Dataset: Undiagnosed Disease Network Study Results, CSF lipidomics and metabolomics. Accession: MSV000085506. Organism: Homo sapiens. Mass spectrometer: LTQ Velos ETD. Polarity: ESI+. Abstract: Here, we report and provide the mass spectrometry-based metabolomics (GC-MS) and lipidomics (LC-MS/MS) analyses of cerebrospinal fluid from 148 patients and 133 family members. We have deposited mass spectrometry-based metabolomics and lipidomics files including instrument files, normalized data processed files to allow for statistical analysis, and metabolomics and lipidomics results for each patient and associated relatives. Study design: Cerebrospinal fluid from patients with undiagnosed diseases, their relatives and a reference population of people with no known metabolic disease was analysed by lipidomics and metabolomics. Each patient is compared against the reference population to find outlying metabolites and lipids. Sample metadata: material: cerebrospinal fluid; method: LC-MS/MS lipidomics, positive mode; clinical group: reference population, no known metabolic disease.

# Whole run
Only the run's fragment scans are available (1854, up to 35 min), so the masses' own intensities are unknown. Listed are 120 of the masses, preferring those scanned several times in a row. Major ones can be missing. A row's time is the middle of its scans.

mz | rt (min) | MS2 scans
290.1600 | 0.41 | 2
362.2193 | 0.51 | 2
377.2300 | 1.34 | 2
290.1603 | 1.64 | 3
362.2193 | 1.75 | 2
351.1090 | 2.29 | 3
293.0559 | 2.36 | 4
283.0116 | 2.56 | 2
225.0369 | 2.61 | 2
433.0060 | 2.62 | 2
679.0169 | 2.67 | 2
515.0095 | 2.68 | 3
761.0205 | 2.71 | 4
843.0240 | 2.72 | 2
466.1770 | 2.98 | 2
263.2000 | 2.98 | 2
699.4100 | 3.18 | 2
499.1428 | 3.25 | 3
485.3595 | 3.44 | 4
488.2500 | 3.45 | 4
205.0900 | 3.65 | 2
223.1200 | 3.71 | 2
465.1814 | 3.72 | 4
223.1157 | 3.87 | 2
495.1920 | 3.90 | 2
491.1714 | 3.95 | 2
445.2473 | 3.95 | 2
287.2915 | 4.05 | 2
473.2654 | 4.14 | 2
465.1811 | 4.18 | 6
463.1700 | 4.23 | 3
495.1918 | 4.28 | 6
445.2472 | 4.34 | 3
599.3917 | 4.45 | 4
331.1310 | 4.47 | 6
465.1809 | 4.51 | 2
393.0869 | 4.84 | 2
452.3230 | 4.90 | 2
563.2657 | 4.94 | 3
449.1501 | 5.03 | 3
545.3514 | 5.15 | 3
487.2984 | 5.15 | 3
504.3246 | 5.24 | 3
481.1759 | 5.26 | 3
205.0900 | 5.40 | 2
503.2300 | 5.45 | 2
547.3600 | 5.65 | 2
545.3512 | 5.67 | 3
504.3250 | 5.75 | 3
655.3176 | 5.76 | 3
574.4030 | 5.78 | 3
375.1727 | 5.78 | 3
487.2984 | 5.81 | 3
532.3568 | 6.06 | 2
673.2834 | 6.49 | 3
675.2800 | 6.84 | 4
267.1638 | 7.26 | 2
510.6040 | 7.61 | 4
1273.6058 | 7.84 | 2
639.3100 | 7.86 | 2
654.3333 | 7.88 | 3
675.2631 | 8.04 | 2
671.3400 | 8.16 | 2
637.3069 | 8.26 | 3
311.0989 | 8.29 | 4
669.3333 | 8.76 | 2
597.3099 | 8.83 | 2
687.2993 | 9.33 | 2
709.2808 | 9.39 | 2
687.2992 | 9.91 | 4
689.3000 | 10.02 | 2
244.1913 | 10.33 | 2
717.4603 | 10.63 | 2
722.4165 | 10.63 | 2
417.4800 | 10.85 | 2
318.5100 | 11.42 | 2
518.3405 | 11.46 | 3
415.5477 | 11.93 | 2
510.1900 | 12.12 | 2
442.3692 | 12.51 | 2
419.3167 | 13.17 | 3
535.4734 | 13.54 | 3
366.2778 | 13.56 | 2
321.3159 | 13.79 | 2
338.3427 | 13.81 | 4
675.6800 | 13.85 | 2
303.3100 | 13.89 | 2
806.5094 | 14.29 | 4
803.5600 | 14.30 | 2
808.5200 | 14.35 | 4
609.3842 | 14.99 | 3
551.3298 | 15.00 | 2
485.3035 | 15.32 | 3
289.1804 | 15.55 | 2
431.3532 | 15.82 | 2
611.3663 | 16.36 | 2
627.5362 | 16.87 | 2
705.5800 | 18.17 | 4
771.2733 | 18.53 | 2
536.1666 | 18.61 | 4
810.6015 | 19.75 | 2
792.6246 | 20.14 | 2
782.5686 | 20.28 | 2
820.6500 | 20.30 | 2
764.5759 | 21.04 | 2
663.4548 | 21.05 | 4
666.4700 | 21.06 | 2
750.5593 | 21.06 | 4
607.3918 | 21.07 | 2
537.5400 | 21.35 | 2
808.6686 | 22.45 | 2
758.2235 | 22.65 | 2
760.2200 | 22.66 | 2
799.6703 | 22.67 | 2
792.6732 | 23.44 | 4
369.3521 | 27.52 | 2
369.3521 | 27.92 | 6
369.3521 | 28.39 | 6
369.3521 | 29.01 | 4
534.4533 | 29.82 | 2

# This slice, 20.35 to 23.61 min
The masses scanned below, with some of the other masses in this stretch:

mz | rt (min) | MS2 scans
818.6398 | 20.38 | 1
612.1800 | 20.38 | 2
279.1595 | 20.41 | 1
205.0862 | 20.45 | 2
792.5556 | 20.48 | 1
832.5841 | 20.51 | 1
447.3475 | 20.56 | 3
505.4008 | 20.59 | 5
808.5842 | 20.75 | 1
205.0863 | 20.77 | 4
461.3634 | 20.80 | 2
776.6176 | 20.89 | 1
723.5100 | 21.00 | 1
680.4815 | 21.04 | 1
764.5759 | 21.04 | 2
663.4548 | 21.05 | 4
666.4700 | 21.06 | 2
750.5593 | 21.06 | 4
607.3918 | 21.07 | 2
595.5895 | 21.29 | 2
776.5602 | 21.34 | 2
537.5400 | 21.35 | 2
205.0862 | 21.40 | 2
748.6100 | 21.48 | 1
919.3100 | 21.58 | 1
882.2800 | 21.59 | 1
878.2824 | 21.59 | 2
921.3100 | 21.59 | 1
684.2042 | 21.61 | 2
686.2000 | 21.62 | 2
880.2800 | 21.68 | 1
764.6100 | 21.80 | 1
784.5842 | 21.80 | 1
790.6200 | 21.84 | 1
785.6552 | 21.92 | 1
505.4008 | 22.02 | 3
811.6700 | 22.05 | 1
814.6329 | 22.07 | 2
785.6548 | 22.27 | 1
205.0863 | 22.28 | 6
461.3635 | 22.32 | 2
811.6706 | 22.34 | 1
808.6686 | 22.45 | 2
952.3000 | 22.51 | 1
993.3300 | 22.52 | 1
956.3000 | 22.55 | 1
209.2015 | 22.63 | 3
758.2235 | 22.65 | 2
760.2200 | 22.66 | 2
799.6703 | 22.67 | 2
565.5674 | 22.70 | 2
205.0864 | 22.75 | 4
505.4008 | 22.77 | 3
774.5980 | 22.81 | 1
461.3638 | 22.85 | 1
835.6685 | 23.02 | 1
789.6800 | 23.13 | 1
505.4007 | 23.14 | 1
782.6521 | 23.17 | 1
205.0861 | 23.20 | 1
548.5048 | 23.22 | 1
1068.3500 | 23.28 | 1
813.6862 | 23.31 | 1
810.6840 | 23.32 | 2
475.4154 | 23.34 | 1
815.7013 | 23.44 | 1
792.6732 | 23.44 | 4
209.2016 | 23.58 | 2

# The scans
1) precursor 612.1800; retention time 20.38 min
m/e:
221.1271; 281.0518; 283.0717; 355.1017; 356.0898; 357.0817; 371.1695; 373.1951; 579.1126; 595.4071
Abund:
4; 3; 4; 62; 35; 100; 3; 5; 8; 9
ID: Formula: undetermined. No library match.

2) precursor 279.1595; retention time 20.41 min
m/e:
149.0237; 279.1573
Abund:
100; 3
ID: Likely formula C16H22O4 ([M+H]+, ion C16H23O4+). (p = 0.84). Class: Benzene and substituted derivatives.
Structure candidates for C16H22O4 [M+H]+, most likely first:
  Dibutyl phthalate, CCCCOC(=O)c1ccccc1C(=O)OCCCC (34%)
  Octyl hydrogen phthalate, CCCCCCCCOC(=O)c1ccccc1C(=O)O (7%)
  Diisobutyl phthalate, CC(C)COC(=O)c1ccccc1C(=O)OCC(C)C (7%)
  something else (52%)
Peaks:
  149.0237 C8H5O3+ loss of C8H18O
  279.1573 C16H23O4+ (precursor)

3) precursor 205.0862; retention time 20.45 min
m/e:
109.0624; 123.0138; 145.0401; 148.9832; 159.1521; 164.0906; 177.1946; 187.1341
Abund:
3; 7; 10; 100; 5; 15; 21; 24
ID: Tentative composition C12H13O3+. A better scan would help confirm this. Much of the strong signal is not assigned to this ion.

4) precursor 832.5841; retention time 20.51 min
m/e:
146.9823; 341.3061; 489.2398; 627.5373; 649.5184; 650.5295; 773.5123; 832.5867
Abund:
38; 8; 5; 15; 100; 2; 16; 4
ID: Tentatively the lipid PC 38:4 (C46H84NO8P, [M+Na]+). (p = 0.50).
Peaks:
  146.9823 C2H5NaO4P+
  341.3061 C21H41O3+
  489.2398 C25H39NaO6P+
  627.5373 C41H71O4+
  773.5123 C43H75NaO8P+ loss of C3H9N
  832.5867 C46H84NNaO8P+ (precursor)

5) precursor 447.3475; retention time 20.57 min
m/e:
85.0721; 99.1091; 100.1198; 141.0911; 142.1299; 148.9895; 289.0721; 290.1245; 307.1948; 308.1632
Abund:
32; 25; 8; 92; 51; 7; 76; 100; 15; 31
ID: Tentative composition C28H47O4+. Much of the strong signal is not assigned to this ion.

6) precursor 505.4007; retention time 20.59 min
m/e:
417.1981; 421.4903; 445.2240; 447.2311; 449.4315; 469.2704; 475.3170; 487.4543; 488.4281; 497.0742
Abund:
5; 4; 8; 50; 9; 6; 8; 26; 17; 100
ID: Tentative composition C30H53N2O4+. A better scan would help confirm this. Much of the strong signal is not assigned to this ion.

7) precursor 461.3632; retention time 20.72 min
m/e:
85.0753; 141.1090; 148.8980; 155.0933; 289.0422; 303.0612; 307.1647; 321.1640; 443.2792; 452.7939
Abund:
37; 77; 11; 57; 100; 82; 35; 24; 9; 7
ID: The ion is C29H49O4+. A better scan would help confirm this. Much of the strong signal is not assigned to this ion.

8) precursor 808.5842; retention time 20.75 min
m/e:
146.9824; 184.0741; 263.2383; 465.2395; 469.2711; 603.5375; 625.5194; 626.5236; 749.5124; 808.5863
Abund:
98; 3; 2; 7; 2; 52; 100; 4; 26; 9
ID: The ion is C44H84NNaO8P+. (p = 0.95). Class: Glycerophospholipids.
Peaks:
  146.9824 C2H5NaO4P+
  465.2395 C23H39NaO6P+
  603.5375 C39H71O4+
  749.5124 C41H75NaO8P+ loss of C3H9N
  808.5863 C44H84NNaO8P+ (precursor)

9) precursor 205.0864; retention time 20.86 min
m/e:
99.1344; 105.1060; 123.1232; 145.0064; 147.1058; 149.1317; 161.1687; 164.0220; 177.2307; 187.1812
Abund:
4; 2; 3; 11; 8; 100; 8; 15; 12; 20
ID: The ion is C12H13O3+. A better scan would help confirm this. Much of the strong signal is not assigned to this ion.

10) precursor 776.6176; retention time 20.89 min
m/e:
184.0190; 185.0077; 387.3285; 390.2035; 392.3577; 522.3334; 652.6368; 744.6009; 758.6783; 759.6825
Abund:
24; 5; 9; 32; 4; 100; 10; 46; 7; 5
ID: Probably PC 35:0, C43H86NO8P, as [M+H]+. A better scan would help confirm this. (p = 0.70).
Peaks:
  390.2035 C18H33NO6P+

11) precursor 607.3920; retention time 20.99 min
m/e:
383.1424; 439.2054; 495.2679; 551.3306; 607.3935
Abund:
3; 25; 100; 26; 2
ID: Likely formula C38H55O4P ([M+H]+, ion C38H56O4P+). (p = 0.88). Class: Organic phosphoric acids and derivatives.
Structure candidates for C38H55O4P [M+H]+, most likely first:
  CC(C)(C)c1ccc(OP(=O)(Oc2ccc(C(C)(C)C)cc2C(C)(C)C)Oc2ccc(C(C)(C)C)cc2C(C)(C)C)cc1 (in silico) (16%)
  (2-tert-butylphenyl) bis(2,4-ditert-butylphenyl) phosphate, CC(C)(C)c1ccc(OP(=O)(Oc2ccccc2C(C)(C)C)Oc2ccc(C(C)(C)C)cc2C(C)(C)C)c(C(C)(C)C)c1 (4%)
  something else (80%)
Peaks:
  439.2054 C26H32O4P+ loss of C12H24
  495.2679 C30H40O4P+ loss of C8H16
  551.3306 C34H48O4P+ loss of C4H8
  607.3935 C38H56O4P+ (precursor)

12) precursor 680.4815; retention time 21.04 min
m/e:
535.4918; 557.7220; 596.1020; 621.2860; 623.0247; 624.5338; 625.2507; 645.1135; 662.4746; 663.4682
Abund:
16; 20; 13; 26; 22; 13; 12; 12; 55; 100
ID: Tentative composition C42H67NO4P+. Another ion of the same compound would help confirm this.

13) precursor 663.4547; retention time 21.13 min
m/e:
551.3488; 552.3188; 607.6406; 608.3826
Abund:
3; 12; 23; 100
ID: The ion is C42H64O4P+. A better scan would help confirm this. Much of the strong signal is not assigned to this ion.

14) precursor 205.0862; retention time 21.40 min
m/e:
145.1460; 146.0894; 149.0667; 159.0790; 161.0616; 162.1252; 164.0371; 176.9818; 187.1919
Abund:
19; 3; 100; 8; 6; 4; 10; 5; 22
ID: The ion is C12H13O3+. A better scan would help confirm this. Much of the strong signal is not assigned to this ion.

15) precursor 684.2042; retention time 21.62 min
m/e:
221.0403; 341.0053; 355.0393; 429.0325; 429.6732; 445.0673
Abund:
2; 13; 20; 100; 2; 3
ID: Likely siloxane background ion. A better scan would help confirm this. (p = 0.93)

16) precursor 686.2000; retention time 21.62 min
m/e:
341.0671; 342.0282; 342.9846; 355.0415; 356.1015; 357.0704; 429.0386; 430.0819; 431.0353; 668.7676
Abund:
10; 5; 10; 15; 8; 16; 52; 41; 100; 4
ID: Likely siloxane background ion. A better scan would help confirm this. (p = 0.93)

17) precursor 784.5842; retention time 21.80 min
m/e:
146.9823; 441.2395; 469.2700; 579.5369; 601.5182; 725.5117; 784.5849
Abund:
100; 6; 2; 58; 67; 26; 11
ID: Tentative composition C42H84NNaO8P+. (p = 0.63). Class: Glycerophospholipids.
Peaks:
  146.9823 C2H5NaO4P+
  441.2395 C21H39NaO6P+
  579.5369 C37H71O4+
  725.5117 C39H75NaO8P+ loss of C3H9N
  784.5849 C42H84NNaO8P+ (precursor)

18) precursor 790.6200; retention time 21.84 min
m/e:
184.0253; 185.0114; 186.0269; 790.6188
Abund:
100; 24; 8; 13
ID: Tentative composition C47H84NO8+.
Peaks:
  184.0253 C7H6NO5+
  790.6188 C47H84NO8+ (precursor)

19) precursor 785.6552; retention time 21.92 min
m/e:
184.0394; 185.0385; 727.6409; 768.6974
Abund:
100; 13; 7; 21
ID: Tentatively the lipid SM 40:2;O2 (C45H89N2O6P, [M+H]+). (p = 0.64).
Peaks:
  184.0394 C11H6NO2+

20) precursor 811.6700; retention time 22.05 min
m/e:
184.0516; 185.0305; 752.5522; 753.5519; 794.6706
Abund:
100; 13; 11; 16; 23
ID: Probably SM 42:3;O2, C47H91N2O6P, as [M+H]+. A better scan would help confirm this. (p = 0.80)

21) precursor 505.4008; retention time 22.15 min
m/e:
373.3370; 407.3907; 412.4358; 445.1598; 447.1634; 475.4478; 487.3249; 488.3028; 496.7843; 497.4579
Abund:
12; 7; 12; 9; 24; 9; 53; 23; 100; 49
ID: Tentative composition C30H53N2O4+. A better scan would help confirm this. Much of the strong signal is not assigned to this ion.

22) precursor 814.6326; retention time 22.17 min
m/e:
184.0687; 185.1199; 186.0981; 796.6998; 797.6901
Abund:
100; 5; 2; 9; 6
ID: The ion is C46H89NO8P+. Much of the strong signal is not assigned to this ion.

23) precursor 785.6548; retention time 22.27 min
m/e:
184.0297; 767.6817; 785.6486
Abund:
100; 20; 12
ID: Tentative composition C45H90N2O6P+.

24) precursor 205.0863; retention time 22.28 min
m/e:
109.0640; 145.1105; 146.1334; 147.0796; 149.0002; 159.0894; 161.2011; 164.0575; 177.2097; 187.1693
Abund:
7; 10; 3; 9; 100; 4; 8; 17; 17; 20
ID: Tentative composition C12H13O3+. A better scan would help confirm this. Much of the strong signal is not assigned to this ion.

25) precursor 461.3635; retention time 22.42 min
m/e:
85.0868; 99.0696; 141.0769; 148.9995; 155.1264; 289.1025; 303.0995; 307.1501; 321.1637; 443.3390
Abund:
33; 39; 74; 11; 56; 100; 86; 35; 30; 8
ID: Tentative composition C29H49O4+. A better scan would help confirm this. Much of the strong signal is not assigned to this ion.

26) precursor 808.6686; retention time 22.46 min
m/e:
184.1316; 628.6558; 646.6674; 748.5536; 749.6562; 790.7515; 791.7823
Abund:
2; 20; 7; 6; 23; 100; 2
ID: The ion is C48H90NO8+. A better scan would help confirm this. Much of the strong signal is not assigned to this ion.

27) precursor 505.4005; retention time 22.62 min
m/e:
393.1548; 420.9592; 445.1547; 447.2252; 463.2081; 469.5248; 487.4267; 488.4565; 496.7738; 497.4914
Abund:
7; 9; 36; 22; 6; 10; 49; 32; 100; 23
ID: Tentative composition C30H53N2O4+. A better scan would help confirm this. Much of the strong signal is not assigned to this ion.

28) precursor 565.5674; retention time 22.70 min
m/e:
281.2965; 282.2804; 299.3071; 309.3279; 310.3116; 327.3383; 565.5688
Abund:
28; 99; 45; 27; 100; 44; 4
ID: [M+H]+ of C36H72N2O2; probably N-[2-(hexadecanoylamino)ethyl]octadecanamide, CCCCCCCCCCCCCCCCCC(=O)NCCNC(=O)CCCCCCCCCCCCCCC or a near isomer. (p = 0.73). Class: Fatty Acyls.
Peaks:
  281.2965 C18H37N2+
  282.2804 C18H36NO+
  299.3071 C18H39N2O+
  309.3279 C20H41N2+
  310.3116 C20H40NO+
  327.3383 C20H43N2O+
  565.5688 C36H73N2O2+ (precursor)

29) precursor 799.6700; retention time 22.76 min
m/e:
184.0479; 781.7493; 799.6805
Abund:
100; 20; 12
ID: The ion is C46H92N2O6P+. A better scan would help confirm this.

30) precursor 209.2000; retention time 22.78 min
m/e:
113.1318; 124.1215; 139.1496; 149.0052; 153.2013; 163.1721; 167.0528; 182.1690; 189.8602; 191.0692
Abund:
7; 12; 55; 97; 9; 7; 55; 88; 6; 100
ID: Likely siloxane background ion. A better scan would help confirm this. (p = 0.84)

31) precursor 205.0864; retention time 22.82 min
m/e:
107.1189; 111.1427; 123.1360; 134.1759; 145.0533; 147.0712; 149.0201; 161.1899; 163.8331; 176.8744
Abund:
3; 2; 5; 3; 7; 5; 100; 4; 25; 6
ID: Tentative composition C12H13O3+. A better scan would help confirm this. Much of the strong signal is not assigned to this ion.

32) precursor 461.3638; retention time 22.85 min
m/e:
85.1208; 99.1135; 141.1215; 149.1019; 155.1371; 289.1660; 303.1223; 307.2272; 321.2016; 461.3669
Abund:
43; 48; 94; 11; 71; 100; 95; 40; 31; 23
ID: The ion is C29H49O4+. A better scan would help confirm this. Much of the strong signal is not assigned to this ion.

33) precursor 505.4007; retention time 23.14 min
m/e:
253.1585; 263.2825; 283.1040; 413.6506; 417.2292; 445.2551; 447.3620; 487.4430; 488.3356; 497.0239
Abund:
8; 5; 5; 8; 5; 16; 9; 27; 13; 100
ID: Tentative composition C30H53N2O4+. A better scan would help confirm this. Much of the strong signal is not assigned to this ion.

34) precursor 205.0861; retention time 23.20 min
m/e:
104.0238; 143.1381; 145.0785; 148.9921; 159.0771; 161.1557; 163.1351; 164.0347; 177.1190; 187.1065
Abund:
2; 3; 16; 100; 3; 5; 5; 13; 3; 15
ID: Tentative composition C12H13O3+. A better scan would help confirm this. Much of the strong signal is not assigned to this ion.

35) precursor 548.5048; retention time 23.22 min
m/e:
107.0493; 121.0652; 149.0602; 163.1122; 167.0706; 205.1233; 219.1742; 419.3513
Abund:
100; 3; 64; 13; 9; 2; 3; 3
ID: [M+NH4]+ of C35H62O3; probably Irganox 1076, CCCCCCCCCCCCCCCCCCOC(=O)CCc1cc(C(C)(C)C)c(O)c(C(C)(C)C)c1 or a near isomer. (p = 0.81). Class: Fatty Acyls.
Peaks:
  107.0493 C7H7O+
  149.0602 C9H9O2+
  163.1122 C11H15O+
  167.0706 C9H11O3+

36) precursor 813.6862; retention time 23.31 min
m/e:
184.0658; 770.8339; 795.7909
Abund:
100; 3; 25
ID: Tentatively the lipid SM 42:2;O2 (C47H93N2O6P, [M+H]+). (p = 0.70)

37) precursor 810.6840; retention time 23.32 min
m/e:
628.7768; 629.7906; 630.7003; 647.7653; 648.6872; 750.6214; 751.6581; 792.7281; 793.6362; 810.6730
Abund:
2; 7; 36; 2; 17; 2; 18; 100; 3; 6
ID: The ion is C48H92NO8+. A better scan would help confirm this. Much of the strong signal is not assigned to this ion.

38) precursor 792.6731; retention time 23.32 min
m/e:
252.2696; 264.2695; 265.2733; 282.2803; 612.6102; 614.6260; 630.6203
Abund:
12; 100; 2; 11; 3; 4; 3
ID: Probably HexCer 42:2;O2, C48H91NO8, as [M+H-H2O]+. (p = 0.73).
Peaks:
  252.2696 C17H34N+
  264.2695 C18H34N+
  282.2803 C18H36NO+
  614.6260 C42H80NO+ loss of C6H10O6

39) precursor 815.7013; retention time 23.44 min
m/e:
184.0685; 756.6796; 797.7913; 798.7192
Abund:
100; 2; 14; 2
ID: The ion is C47H96N2O6P+.

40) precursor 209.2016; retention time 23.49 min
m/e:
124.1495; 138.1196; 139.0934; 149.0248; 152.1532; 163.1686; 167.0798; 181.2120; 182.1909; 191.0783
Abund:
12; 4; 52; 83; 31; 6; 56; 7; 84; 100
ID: The ion is C13H25N2+. A better scan would help confirm this. Much of the strong signal is not assigned to this ion.

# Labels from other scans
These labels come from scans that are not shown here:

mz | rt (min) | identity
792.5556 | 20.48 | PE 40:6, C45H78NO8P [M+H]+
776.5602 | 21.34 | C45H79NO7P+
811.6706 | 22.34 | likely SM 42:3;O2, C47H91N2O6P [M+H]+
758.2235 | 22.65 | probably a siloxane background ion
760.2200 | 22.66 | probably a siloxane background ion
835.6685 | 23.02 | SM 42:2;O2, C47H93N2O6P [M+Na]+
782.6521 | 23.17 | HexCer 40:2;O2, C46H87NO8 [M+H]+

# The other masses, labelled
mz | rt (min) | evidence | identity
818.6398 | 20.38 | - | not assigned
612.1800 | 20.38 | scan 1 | not assigned
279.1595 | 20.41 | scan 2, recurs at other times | probably C16H22O4 [M+H]+ (perhaps background, or a peak's tail)
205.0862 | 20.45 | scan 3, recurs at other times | tentatively C12H13O3+ (the spectrum may be mixed) (perhaps background, or a peak's tail)
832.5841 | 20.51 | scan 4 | tentatively PC 38:4, C46H84NO8P [M+Na]+
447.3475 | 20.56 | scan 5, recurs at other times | tentatively C28H47O4+ (the spectrum may be mixed) (perhaps background, or a peak's tail)
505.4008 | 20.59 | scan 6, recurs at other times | tentatively C30H53N2O4+ (the spectrum may be mixed) (perhaps background, or a peak's tail)
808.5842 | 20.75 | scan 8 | C44H84NNaO8P+
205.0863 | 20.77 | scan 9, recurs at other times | probably C12H13O3+ (the spectrum may be mixed) (perhaps background, or a peak's tail)
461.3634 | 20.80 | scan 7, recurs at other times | probably C29H49O4+ (the spectrum may be mixed) (perhaps background, or a peak's tail)
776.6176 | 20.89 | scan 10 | likely PC 35:0, C43H86NO8P [M+H]+
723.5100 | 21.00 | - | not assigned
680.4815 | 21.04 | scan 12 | tentatively C42H67NO4P+
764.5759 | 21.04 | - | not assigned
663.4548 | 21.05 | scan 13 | probably C42H64O4P+ (the spectrum may be mixed)
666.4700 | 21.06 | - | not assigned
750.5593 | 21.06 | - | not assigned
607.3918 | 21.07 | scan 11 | probably C38H55O4P [M+H]+
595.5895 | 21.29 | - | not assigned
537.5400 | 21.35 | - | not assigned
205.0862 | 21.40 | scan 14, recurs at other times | probably C12H13O3+ (the spectrum may be mixed) (perhaps background, or a peak's tail)
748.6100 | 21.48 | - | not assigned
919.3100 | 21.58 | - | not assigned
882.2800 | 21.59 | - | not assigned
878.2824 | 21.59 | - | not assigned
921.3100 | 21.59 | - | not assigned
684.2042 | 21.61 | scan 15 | probably a siloxane background ion
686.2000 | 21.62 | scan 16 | probably a siloxane background ion
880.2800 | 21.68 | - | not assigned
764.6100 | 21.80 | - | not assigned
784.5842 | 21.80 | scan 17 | tentatively C42H84NNaO8P+
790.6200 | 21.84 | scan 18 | tentatively C47H84NO8+
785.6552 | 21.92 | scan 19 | tentatively SM 40:2;O2, C45H89N2O6P [M+H]+
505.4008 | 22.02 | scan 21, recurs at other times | tentatively C30H53N2O4+ (the spectrum may be mixed) (perhaps background, or a peak's tail)
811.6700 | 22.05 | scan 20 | likely SM 42:3;O2, C47H91N2O6P [M+H]+
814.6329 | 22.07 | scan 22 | probably C46H89NO8P+ (the spectrum may be mixed)
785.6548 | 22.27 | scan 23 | tentatively C45H90N2O6P+
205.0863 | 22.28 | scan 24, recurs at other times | tentatively C12H13O3+ (the spectrum may be mixed) (perhaps background, or a peak's tail)
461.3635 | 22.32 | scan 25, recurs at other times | tentatively C29H49O4+ (the spectrum may be mixed) (perhaps background, or a peak's tail)
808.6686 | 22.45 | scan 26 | probably C48H90NO8+ (the spectrum may be mixed)
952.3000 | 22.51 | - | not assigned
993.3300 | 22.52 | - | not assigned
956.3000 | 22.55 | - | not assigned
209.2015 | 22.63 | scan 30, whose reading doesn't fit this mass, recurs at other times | not assigned (perhaps background, or a peak's tail)
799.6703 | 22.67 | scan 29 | probably C46H92N2O6P+
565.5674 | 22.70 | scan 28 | likely N-[2-(hexadecanoylamino)ethyl]octadecanamide or an isomer, C36H72N2O2 [M+H]+, usually a lab contaminant
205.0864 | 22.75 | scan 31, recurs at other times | tentatively C12H13O3+ (the spectrum may be mixed) (perhaps background, or a peak's tail)
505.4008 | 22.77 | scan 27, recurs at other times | tentatively C30H53N2O4+ (the spectrum may be mixed) (perhaps background, or a peak's tail)
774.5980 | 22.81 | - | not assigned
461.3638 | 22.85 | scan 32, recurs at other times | probably C29H49O4+ (the spectrum may be mixed) (perhaps background, or a peak's tail)
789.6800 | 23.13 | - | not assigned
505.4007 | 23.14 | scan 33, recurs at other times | tentatively C30H53N2O4+ (the spectrum may be mixed) (perhaps background, or a peak's tail)
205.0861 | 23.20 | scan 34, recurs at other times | tentatively C12H13O3+ (the spectrum may be mixed) (perhaps background, or a peak's tail)
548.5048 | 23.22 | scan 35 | likely Irganox 1076 or an isomer, C35H62O3 [M+NH4]+, usually a lab contaminant
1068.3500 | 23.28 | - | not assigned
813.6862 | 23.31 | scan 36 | tentatively SM 42:2;O2, C47H93N2O6P [M+H]+
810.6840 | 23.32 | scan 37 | probably C48H92NO8+ (the spectrum may be mixed)
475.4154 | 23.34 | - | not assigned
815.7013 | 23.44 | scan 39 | probably C47H96N2O6P+
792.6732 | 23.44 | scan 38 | likely HexCer 42:2;O2, C48H91NO8 [M+H-H2O]+
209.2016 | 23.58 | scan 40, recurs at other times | probably C13H25N2+ (the spectrum may be mixed) (perhaps background, or a peak's tail)